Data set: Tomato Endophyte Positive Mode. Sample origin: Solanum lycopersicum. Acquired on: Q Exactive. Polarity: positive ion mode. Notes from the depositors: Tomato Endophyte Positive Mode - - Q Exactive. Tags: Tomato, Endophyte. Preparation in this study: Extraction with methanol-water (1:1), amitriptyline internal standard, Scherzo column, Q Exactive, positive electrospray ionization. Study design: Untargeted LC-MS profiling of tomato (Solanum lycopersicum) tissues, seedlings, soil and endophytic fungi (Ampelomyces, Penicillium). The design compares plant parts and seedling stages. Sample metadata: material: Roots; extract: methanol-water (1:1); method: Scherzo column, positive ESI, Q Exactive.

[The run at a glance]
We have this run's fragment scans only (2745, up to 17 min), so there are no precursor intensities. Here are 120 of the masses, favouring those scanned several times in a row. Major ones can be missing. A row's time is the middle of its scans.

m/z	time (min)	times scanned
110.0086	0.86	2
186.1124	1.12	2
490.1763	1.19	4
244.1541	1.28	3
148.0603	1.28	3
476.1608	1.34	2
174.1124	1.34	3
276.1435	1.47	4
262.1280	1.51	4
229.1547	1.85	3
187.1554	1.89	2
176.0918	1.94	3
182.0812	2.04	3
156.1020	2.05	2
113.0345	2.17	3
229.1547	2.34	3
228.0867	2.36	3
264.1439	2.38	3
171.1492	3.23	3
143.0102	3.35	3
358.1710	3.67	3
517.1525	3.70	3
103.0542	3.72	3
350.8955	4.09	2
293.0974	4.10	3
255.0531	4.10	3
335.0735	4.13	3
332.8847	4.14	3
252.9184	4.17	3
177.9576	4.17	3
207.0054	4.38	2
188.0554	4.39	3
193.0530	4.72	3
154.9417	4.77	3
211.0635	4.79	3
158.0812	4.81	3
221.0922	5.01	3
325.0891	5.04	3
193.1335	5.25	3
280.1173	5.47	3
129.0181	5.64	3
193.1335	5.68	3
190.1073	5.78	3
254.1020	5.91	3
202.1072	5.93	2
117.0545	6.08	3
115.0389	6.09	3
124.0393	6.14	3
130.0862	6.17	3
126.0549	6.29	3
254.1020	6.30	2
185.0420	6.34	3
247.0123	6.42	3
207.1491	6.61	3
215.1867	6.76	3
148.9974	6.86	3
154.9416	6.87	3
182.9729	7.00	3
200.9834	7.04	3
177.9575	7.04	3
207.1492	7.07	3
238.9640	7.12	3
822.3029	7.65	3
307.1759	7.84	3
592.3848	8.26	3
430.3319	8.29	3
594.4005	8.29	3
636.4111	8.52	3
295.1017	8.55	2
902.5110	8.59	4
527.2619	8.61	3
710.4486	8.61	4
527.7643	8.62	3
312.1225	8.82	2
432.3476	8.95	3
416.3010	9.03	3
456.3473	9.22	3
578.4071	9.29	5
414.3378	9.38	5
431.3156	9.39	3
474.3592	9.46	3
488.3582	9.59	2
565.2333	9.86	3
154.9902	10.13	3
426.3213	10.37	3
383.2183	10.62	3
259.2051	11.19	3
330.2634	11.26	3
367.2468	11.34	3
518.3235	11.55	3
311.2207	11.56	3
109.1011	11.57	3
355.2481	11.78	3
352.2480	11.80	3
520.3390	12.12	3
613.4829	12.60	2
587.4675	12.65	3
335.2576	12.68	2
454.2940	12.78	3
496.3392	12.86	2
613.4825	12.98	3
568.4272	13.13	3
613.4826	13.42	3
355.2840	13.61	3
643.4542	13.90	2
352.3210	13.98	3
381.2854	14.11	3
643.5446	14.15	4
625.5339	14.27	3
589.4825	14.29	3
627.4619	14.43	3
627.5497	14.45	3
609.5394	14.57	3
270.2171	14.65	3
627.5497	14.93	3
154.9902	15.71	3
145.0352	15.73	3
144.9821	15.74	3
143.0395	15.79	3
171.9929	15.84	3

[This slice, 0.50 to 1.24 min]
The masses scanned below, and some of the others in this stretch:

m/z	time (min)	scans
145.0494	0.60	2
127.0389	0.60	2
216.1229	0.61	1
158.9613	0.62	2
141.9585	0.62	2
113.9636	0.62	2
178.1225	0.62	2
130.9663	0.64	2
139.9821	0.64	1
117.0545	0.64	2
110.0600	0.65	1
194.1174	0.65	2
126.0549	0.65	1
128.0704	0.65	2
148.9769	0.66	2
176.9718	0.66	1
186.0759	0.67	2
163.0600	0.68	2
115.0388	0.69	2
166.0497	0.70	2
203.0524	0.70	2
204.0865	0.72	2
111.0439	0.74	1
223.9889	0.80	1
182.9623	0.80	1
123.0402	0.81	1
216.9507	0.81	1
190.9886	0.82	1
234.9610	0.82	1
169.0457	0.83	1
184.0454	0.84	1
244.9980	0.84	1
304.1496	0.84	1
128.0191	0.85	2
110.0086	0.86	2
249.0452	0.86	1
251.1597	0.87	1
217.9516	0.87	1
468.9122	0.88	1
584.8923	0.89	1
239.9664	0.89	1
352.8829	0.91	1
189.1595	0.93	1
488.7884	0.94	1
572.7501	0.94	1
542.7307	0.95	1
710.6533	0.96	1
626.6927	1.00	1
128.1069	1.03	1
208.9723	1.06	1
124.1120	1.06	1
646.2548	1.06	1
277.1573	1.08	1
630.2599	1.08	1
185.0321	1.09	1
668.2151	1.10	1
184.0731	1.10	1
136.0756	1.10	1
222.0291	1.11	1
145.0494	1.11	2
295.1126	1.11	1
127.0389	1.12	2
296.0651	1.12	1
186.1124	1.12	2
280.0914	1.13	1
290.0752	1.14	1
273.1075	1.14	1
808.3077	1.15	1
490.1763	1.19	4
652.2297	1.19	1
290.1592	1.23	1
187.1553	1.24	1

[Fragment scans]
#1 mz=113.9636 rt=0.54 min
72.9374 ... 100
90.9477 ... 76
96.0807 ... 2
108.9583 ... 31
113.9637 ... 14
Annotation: Likely iron adduct ion: FeC2H4NO+.

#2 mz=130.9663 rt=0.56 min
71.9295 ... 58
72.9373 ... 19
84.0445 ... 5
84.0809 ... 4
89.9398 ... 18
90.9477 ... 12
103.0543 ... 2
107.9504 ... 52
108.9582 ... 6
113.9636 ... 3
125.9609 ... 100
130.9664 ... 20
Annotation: Reads as inorganic or metal-containing ion.

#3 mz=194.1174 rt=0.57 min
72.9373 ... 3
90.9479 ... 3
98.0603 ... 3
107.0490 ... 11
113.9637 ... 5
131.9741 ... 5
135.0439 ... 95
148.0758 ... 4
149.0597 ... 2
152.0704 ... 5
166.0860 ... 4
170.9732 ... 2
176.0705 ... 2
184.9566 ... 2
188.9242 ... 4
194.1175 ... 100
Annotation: Ion formula C11H16NO2+; adduct and structure open.
Peaks:
- 107.0490 C7H7O+ loss of C4H9NO
- 135.0439 C8H7O2+ loss of C3H9N
- 152.0704 C8H10NO2+ loss of C3H6
- 194.1175 C11H16NO2+ precursor

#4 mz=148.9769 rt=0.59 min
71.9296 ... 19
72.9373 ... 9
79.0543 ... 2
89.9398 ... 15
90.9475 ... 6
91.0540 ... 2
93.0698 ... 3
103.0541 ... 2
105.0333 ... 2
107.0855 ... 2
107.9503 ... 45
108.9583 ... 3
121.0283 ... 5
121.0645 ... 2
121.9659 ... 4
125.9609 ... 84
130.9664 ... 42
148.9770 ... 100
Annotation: Likely iron adduct ion: FeC2H7NO3+.

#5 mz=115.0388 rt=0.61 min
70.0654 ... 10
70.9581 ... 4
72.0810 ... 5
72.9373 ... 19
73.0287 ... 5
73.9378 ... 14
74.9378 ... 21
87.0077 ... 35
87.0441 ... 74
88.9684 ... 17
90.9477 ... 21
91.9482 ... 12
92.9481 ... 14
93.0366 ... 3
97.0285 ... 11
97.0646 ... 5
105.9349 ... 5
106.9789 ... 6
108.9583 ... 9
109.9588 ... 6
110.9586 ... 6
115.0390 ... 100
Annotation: Losses from the precursor: H2O to 97.0285, CO to 87.0441, C2H4 to 87.0077. Fragments with one fitting formula: 97.0285 C5H5O2+, 87.0441 C4H7O2+, 87.0077 C3H3O3+, 73.0287 C3H5O2+.

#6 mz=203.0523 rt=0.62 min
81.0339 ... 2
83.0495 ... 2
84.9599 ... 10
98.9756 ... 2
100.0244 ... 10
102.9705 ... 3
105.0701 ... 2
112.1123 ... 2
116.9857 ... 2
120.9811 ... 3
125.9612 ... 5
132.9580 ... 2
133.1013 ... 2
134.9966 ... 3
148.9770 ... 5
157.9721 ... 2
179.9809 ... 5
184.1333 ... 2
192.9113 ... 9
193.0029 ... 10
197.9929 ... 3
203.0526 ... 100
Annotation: Tentative composition C6H12NaO6+. Another ion of the same compound would help confirm this.

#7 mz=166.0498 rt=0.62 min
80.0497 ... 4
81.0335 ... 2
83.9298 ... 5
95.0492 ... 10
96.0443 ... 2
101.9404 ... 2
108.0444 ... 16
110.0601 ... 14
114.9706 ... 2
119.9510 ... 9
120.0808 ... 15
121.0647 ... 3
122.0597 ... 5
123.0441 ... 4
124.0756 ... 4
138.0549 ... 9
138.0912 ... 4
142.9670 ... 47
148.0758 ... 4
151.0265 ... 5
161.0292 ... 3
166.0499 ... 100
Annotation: C8H8NO3+; most likely C8H7NO3 as [M+H]+. No structure assigned.

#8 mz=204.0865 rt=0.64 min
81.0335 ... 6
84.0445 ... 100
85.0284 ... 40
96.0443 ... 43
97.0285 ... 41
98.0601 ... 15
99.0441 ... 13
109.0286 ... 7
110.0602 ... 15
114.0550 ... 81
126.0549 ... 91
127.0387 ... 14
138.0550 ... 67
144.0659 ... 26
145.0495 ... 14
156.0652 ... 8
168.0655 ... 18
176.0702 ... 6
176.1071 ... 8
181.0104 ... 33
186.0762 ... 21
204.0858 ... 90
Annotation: Ion formula C8H14NO5+; adduct and structure open.
Peaks:
- 81.0335 C5H5O+
- 84.0445 C4H6NO+
- 85.0284 C4H5O2+
- 96.0443 C5H6NO+
- 97.0285 C5H5O2+
- 98.0601 C5H8NO+
- 99.0441 C5H7O2+
- 109.0286 C6H5O2+
- 110.0602 C6H8NO+ loss of C2H6O4
- 114.0550 C5H8NO2+ loss of C3H6O3
- 126.0549 C6H8NO2+ loss of C2H6O3
- 127.0387 C6H7O3+ loss of C2H7NO2
- 138.0550 C7H8NO2+
- 144.0659 C6H10NO3+ loss of C2H4O2
- 145.0495 C6H9O4+ loss of C2H5NO
- 156.0652 C7H10NO3+ loss of CH4O2
- 168.0655 C8H10NO3+ loss of 2 H2O
- 186.0762 C8H12NO4+ loss of H2O
- 204.0858 C8H14NO5+ precursor

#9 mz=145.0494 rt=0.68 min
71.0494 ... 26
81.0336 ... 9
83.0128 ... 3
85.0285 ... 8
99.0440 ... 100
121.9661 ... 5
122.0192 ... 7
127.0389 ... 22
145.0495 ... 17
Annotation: Ion formula C6H9O4+; adduct and structure open.
Peaks:
- 71.0494 C4H7O+ loss of C2H2O3
- 81.0336 C5H5O+ loss of CH2O2 + H2O
- 85.0285 C4H5O2+ loss of C2H4O2
- 99.0440 C5H7O2+ loss of CH2O2
- 127.0389 C6H7O3+ loss of H2O
- 145.0495 C6H9O4+ precursor

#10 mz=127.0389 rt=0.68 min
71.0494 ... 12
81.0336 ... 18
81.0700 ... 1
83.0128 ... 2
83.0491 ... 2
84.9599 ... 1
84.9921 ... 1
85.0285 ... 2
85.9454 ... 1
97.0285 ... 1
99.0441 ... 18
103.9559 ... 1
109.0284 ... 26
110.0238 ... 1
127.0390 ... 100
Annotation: Ion formula C6H7O3+; adduct and structure open.
Peaks:
- 71.0494 C4H7O+ loss of C2O2
- 81.0336 C5H5O+ loss of CH2O2
- 83.0128 C4H3O2+ loss of C2H4O
- 83.0491 C5H7O+ loss of CO2
- 85.0285 C4H5O2+ loss of C2H2O
- 99.0441 C5H7O2+ loss of CO
- 109.0284 C6H5O2+ loss of H2O
- 127.0390 C6H7O3+ precursor

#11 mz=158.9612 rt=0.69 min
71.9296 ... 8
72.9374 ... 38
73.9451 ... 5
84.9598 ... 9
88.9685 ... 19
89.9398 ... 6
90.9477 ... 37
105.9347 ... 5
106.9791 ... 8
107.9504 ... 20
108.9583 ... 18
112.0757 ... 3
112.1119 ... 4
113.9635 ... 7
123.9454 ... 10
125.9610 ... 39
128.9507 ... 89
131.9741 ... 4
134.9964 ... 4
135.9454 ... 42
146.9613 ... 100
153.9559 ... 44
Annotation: Reads as inorganic or metal-containing ion.

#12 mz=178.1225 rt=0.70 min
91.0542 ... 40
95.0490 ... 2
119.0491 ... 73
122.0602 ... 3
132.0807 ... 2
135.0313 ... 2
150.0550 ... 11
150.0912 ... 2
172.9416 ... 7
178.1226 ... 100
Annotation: Ion formula C11H16NO+; adduct and structure open.
Peaks:
- 91.0542 C7H7+ loss of C4H9NO
- 119.0491 C8H7O+ loss of C3H9N
- 178.1226 C11H16NO+ precursor
Candidates for C11H16NO [M]+, with the chance of each:
- [(E)-2-(4-hydroxyphenyl)ethenyl]-trimethylazanium, C[N+](C)(C)C=Cc1ccc(O)cc1: 0.12
- trimethyl(phenacyl)azanium, C[N+](C)(C)CC(=O)c1ccccc1: 0.10
- trimethyl-(4-methylbenzoyl)azanium, Cc1ccc(C(=O)[N+](C)(C)C)cc1: 0.06
- (2-formylphenyl)methyl-trimethylazanium, C[N+](C)(C)Cc1ccccc1C=O: 0.05
- not listed: 0.67

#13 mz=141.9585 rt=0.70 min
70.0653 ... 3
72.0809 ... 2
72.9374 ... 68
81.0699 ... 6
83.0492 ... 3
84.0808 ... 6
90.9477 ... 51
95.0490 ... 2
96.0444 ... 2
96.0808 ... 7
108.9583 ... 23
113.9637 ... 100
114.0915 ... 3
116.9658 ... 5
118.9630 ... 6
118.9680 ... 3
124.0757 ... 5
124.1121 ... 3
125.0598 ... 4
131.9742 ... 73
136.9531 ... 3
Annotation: Reads as inorganic or metal-containing ion.

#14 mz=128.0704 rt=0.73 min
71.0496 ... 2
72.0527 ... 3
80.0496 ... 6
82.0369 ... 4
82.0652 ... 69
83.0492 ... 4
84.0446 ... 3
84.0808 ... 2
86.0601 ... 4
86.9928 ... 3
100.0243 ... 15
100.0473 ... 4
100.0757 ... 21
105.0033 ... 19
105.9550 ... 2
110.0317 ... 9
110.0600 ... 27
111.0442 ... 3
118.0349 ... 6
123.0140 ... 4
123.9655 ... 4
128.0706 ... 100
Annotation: Ion formula C6H10NO2+; adduct and structure open.
Peaks:
- 80.0496 C5H6N+ loss of CH4O2
- 82.0652 C5H8N+ loss of CH2O2
- 83.0492 C5H7O+ loss of CH3NO
- 84.0446 C4H6NO+ loss of C2H4O
- 86.0601 C4H8NO+ loss of C2H2O
- 100.0757 C5H10NO+ loss of CO
- 110.0600 C6H8NO+ loss of H2O
- 111.0442 C6H7O2+ loss of NH3
- 128.0706 C6H10NO2+ precursor

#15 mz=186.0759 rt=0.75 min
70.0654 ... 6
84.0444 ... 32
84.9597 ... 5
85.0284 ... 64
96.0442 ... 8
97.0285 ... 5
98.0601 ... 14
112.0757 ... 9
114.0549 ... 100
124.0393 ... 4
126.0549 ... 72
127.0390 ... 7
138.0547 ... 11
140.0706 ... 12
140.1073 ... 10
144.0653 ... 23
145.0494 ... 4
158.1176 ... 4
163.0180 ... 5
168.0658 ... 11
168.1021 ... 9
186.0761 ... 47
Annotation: Ion formula C8H12NO4+; adduct and structure open.
Peaks:
- 70.0654 C4H8N+
- 84.0444 C4H6NO+
- 85.0284 C4H5O2+
- 96.0442 C5H6NO+ loss of C3H6O3
- 97.0285 C5H5O2+ loss of C3H7NO2
- 98.0601 C5H8NO+ loss of C3H4O3
- 112.0757 C6H10NO+ loss of C2H2O3
- 114.0549 C5H8NO2+ loss of C3H4O2
- 124.0393 C6H6NO2+ loss of C2H6O2
- 126.0549 C6H8NO2+ loss of C2H4O2
- 127.0390 C6H7O3+ loss of C2H5NO
- 138.0547 C7H8NO2+ loss of CH4O2
- 140.0706 C7H10NO2+ loss of CH2O2
- 144.0653 C6H10NO3+ loss of C2H2O
- 145.0494 C6H9O4+ loss of C2H3N
- 168.0658 C8H10NO3+ loss of H2O
- 186.0761 C8H12NO4+ precursor

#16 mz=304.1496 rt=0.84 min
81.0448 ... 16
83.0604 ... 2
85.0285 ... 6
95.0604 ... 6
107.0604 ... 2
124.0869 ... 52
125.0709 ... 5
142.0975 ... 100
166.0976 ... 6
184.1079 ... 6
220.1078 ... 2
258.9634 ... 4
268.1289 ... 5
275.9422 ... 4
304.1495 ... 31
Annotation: C12H22N3O6+; most likely C12H21N3O6 as [M+H]+. No structure assigned.
Peaks:
- 81.0448 C4H5N2+
- 85.0285 C4H5O2+
- 95.0604 C5H7N2+
- 124.0869 C6H10N3+
- 125.0709 C6H9N2O+
- 142.0975 C6H12N3O+
- 166.0976 C8H12N3O+
- 184.1079 C8H14N3O2+
- 268.1289 C12H18N3O4+ loss of 2 H2O
- 304.1495 C12H22N3O6+ precursor
Candidates for C12H21N3O6 [M+H]+, with the chance of each:
- NC(COC1OC(CO)C(O)C(O)C1O)Cc1c[nH]cn1 (in silico): 0.16
- not listed: 0.84

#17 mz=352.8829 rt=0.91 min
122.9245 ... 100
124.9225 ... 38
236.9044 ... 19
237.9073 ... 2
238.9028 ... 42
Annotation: Reads as inorganic or metal-containing ion.

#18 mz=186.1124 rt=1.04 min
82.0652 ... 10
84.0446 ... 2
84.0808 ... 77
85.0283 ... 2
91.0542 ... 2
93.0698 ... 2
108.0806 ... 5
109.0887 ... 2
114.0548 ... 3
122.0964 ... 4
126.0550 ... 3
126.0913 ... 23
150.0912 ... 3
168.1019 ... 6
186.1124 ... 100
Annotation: Ion formula C9H16NO3+; adduct and structure open.
Peaks:
- 82.0652 C5H8N+
- 84.0808 C5H10N+
- 108.0806 C7H10N+ loss of C2H6O3
- 114.0548 C5H8NO2+ loss of C4H8O
- 122.0964 C8H12N+ loss of CH2O2 + H2O
- 126.0550 C6H8NO2+ loss of C3H8O
- 126.0913 C7H12NO+ loss of C2H4O2
- 168.1019 C9H14NO2+ loss of H2O
- 186.1124 C9H16NO3+ precursor

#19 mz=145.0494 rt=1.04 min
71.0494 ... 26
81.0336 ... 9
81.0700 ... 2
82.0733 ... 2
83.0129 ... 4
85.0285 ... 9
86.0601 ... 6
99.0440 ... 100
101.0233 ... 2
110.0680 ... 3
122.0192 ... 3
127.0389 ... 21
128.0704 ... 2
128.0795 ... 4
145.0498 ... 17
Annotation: Ion formula C6H9O4+; adduct and structure open.
Peaks:
- 71.0494 C4H7O+ loss of C2H2O3
- 81.0336 C5H5O+ loss of CH2O2 + H2O
- 83.0129 C4H3O2+ loss of C2H6O2
- 85.0285 C4H5O2+ loss of C2H4O2
- 99.0440 C5H7O2+ loss of CH2O2
- 127.0389 C6H7O3+ loss of H2O
- 145.0498 C6H9O4+ precursor

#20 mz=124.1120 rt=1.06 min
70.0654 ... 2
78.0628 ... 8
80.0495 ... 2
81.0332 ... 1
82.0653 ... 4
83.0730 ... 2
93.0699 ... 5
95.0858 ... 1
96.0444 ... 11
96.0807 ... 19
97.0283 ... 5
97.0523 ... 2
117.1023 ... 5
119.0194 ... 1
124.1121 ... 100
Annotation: Ion formula C8H14N+; adduct and structure open.
Peaks:
- 70.0654 C4H8N+ loss of C4H6
- 80.0495 C5H6N+ loss of C3H8
- 82.0653 C5H8N+ loss of C3H6
- 93.0699 C7H9+ loss of CH5N
- 95.0858 C7H11+ loss of CH3N
- 96.0807 C6H10N+ loss of C2H4
- 124.1121 C8H14N+ precursor

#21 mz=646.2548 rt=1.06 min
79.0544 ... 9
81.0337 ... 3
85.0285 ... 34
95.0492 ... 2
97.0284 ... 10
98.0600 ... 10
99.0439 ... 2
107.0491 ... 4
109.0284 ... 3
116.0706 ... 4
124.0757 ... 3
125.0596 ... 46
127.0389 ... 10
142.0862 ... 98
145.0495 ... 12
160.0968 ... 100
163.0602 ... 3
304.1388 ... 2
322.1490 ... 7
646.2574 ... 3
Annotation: Ion formula C25H44NO18+; adduct and structure open. Likely class: Organooxygen compounds.
Peaks:
- 79.0544 C6H7+
- 85.0285 C4H5O2+
- 97.0284 C5H5O2+
- 98.0600 C5H8NO+
- 116.0706 C5H10NO2+
- 125.0596 C7H9O2+
- 127.0389 C6H7O3+
- 142.0862 C7H12NO2+
- 145.0495 C6H9O4+
- 160.0968 C7H14NO3+
- 322.1490 C13H24NO8+
- 646.2574 C25H44NO18+ precursor

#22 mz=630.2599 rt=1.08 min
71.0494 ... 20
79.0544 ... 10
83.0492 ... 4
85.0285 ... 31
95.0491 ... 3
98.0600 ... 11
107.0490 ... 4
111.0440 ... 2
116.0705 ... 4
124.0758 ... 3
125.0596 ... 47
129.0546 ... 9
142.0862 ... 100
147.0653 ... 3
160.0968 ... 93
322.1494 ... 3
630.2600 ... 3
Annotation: Ion formula C25H44NO17+; adduct and structure open.
Peaks:
- 71.0494 C4H7O+
- 79.0544 C6H7+
- 83.0492 C5H7O+
- 85.0285 C4H5O2+
- 98.0600 C5H8NO+
- 116.0705 C5H10NO2+
- 125.0596 C7H9O2+
- 129.0546 C6H9O3+
- 142.0862 C7H12NO2+
- 160.0968 C7H14NO3+
- 630.2600 C25H44NO17+ precursor

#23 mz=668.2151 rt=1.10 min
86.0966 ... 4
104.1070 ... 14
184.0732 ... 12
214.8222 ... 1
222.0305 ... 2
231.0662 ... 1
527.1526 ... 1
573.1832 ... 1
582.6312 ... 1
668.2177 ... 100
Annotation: Fragments with one fitting formula: 104.1070 C5H14NO+, 86.0966 C5H12N+. Candidate ion formulas, none certain: C28H39NNaO16+ 0.36; C23H43NO19P+ 0.32.

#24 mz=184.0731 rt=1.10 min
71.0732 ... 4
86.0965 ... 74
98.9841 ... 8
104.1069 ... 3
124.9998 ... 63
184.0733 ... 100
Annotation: [M]+ of Phosphocholine (C5H15NO4P); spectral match. C[N+](C)(C)CCOP(=O)(O)O Isomers are not excluded.
Peaks:
- 86.0965 C5H12N+ loss of H3PO4
- 98.9841 H4O4P+ loss of C5H11N
- 104.1069 C5H14NO+ choline
- 124.9998 C2H6O4P+ loss of C3H9N
- 184.0733 C5H15NO4P+ precursor

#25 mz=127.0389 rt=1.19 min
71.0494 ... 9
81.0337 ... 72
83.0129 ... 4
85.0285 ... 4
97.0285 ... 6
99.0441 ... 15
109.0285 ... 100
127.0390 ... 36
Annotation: Ion formula C6H7O3+; adduct and structure open.
Peaks:
- 71.0494 C4H7O+ loss of C2O2
- 81.0337 C5H5O+ loss of CH2O2
- 85.0285 C4H5O2+ loss of C2H2O
- 97.0285 C5H5O2+ loss of CH2O
- 99.0441 C5H7O2+ loss of CO
- 109.0285 C6H5O2+ loss of H2O
- 127.0390 C6H7O3+ precursor

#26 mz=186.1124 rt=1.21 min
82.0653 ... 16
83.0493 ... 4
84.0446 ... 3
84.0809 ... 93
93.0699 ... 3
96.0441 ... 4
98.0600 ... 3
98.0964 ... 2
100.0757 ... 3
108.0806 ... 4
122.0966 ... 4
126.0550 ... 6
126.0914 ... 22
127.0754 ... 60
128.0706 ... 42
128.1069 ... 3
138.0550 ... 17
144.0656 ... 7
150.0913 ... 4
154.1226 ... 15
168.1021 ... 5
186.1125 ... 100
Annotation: Ion formula C9H16NO3+; adduct and structure open.
Peaks:
- 82.0653 C5H8N+
- 83.0493 C5H7O+
- 84.0809 C5H10N+
- 108.0806 C7H10N+ loss of C2H6O3
- 122.0966 C8H12N+ loss of CH2O2 + H2O
- 126.0550 C6H8NO2+ loss of C3H8O
- 126.0914 C7H12NO+ loss of C2H4O2
- 127.0754 C7H11O2+ loss of C2H5NO
- 128.0706 C6H10NO2+ loss of C3H6O
- 138.0550 C7H8NO2+
- 144.0656 C6H10NO3+ loss of C3H6
- 168.1021 C9H14NO2+ loss of H2O
- 186.1125 C9H16NO3+ precursor

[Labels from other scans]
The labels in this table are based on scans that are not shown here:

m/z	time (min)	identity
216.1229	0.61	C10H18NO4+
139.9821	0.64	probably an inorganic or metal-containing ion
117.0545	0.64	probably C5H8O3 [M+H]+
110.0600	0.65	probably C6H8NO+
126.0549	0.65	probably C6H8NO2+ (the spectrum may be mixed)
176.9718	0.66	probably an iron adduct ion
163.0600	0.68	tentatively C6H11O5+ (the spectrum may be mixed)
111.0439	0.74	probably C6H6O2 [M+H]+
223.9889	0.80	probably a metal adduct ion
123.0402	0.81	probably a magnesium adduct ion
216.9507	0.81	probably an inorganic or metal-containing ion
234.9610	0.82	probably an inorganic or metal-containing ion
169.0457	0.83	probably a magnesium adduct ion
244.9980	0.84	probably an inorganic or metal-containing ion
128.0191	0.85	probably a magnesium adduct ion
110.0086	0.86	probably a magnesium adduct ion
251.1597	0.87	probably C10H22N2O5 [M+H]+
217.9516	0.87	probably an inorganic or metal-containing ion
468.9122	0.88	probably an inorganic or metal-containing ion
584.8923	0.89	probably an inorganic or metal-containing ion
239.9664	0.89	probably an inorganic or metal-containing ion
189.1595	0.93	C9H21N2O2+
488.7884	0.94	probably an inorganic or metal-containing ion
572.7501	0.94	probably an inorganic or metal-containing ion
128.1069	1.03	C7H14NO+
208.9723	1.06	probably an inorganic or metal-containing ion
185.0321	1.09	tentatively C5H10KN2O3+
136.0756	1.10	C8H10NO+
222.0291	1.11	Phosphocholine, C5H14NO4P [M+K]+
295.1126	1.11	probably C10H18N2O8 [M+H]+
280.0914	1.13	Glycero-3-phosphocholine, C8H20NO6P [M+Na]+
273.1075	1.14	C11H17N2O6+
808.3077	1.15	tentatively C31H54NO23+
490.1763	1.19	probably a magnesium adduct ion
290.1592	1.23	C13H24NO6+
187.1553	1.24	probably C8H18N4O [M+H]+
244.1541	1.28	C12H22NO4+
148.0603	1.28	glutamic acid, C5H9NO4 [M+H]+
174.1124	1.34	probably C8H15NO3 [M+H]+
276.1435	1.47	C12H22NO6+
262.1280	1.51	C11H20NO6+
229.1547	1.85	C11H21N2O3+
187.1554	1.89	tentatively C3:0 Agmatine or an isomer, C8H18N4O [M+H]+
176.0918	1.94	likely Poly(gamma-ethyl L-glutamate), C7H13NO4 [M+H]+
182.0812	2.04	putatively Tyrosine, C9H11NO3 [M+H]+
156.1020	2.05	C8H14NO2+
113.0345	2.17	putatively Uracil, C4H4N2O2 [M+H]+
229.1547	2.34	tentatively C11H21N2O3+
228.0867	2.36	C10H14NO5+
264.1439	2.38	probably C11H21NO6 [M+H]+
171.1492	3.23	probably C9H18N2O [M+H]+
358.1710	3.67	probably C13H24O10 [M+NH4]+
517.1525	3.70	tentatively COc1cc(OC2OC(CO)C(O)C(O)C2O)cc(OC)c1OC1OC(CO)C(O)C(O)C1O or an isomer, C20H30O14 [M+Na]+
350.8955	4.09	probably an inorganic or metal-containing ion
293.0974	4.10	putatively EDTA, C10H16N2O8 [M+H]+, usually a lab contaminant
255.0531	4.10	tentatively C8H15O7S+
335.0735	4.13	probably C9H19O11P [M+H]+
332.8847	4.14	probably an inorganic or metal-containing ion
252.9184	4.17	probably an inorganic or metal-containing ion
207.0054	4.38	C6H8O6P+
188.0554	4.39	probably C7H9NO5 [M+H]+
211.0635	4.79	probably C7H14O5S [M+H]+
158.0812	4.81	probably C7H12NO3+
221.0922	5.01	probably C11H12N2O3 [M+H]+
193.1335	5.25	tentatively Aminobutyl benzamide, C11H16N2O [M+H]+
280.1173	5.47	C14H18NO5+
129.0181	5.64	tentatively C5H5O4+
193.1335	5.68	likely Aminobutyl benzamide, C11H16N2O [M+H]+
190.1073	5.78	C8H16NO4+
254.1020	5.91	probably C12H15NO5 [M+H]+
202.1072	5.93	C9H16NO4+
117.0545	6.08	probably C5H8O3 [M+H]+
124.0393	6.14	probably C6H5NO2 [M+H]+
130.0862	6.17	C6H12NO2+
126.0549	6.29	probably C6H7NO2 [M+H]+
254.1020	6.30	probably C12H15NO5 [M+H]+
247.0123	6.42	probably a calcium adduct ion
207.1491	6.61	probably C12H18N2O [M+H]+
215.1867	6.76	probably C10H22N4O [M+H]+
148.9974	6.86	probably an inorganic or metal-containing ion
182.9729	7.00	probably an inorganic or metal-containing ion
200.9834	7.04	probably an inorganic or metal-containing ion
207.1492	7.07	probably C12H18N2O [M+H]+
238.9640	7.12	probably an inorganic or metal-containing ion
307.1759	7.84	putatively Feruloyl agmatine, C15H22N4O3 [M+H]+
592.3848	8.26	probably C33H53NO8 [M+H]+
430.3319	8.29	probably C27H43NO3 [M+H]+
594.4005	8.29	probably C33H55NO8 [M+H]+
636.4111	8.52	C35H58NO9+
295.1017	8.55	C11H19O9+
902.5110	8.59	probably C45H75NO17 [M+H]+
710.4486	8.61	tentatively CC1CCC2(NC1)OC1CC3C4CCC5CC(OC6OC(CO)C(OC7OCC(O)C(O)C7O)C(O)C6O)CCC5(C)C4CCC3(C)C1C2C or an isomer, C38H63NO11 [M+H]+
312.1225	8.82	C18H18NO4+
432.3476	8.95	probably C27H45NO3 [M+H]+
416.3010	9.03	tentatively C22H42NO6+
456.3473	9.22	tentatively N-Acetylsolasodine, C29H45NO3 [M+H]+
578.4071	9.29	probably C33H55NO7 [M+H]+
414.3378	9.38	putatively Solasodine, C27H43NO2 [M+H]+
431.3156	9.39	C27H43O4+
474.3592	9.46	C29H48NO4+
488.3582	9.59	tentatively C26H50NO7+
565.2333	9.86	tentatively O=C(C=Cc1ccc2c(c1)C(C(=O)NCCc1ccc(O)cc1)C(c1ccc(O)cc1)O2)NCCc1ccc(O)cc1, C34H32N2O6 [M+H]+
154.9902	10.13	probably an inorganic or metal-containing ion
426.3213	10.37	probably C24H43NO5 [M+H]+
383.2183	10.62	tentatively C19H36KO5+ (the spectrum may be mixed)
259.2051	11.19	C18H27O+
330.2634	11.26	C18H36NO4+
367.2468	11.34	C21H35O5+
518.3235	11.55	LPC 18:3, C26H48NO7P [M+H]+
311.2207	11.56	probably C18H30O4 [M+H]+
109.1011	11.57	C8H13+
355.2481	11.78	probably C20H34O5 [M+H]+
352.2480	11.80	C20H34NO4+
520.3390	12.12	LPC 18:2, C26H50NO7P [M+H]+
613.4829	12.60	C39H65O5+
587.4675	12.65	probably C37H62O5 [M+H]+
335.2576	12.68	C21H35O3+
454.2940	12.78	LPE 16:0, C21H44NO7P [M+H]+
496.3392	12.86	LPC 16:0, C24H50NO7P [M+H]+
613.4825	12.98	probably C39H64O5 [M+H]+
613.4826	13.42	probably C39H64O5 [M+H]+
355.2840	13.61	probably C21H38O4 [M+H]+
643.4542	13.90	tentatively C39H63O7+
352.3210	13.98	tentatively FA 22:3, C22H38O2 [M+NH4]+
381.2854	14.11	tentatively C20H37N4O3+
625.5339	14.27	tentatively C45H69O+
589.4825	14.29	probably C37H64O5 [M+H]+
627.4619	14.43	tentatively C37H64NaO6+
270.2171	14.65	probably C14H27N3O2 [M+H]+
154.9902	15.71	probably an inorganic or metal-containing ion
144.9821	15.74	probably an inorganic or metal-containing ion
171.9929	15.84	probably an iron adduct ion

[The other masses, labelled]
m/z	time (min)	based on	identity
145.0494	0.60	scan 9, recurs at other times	C6H9O4+ (perhaps background, or a peak's tail)
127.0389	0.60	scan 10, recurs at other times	C6H7O3+ (perhaps background, or a peak's tail)
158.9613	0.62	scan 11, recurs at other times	probably an inorganic or metal-containing ion (perhaps background, or a peak's tail)
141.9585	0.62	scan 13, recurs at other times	probably an inorganic or metal-containing ion (perhaps background, or a peak's tail)
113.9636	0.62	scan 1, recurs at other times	probably an iron adduct ion (perhaps background, or a peak's tail)
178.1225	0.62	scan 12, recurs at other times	C11H16NO+ (perhaps background, or a peak's tail)
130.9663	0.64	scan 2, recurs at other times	probably an inorganic or metal-containing ion (perhaps background, or a peak's tail)
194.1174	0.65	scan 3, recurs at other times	C11H16NO2+ (perhaps background, or a peak's tail)
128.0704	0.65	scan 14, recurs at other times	C6H10NO2+ (perhaps background, or a peak's tail)
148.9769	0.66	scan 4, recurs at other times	probably an iron adduct ion (perhaps background, or a peak's tail)
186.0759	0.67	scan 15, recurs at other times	C8H12NO4+ (perhaps background, or a peak's tail)
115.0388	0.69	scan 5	unassigned
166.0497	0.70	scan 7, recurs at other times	probably C8H7NO3 [M+H]+ (perhaps background, or a peak's tail)
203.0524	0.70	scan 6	tentatively C6H12NaO6+
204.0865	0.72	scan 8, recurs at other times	C8H14NO5+ (perhaps background, or a peak's tail)
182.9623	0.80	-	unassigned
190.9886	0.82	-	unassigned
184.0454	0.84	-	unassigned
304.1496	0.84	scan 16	probably C12H21N3O6 [M+H]+
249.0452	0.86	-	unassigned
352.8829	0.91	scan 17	probably an inorganic or metal-containing ion
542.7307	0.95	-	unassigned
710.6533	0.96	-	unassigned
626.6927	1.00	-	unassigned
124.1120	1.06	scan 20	C8H14N+
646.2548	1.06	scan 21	C25H44NO18+
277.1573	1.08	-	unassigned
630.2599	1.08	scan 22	C25H44NO17+
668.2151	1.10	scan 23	unassigned
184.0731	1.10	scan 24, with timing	putatively Phosphocholine, C5H15NO4P [M]+, though it may just be [M+H]+ of the molecule that gives 222.0291 (Phosphocholine)
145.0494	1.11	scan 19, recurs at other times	C6H9O4+ (perhaps background, or a peak's tail)
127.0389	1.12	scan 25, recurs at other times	C6H7O3+ (perhaps background, or a peak's tail)
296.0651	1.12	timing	probably [M+K]+ of the molecule that gives 280.0914 (Glycero-3-phosphocholine)
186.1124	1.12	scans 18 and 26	C9H16NO3+
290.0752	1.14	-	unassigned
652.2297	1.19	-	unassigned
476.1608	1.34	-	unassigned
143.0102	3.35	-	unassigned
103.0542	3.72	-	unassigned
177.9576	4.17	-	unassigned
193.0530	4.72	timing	probably [M+H-H2O]+ of the molecule that gives 211.0635 (C7H14O5S)
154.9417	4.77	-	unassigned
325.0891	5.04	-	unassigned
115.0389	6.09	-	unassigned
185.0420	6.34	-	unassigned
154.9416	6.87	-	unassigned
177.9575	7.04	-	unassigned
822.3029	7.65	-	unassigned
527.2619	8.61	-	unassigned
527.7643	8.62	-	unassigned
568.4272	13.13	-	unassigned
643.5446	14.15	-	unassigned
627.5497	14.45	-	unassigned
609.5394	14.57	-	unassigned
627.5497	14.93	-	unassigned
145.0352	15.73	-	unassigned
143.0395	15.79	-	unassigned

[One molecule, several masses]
- At 1.13 min, 2 masses probably come from one molecule, Glycero-3-phosphocholine (C8H20NO6P): 280.0914 [M+Na]+ and 296.0651 [M+K]+.
- At 4.79 min, 2 masses probably come from one molecule, C7H14O5S: 211.0635 [M+H]+ and 193.0530 [M+H-H2O]+.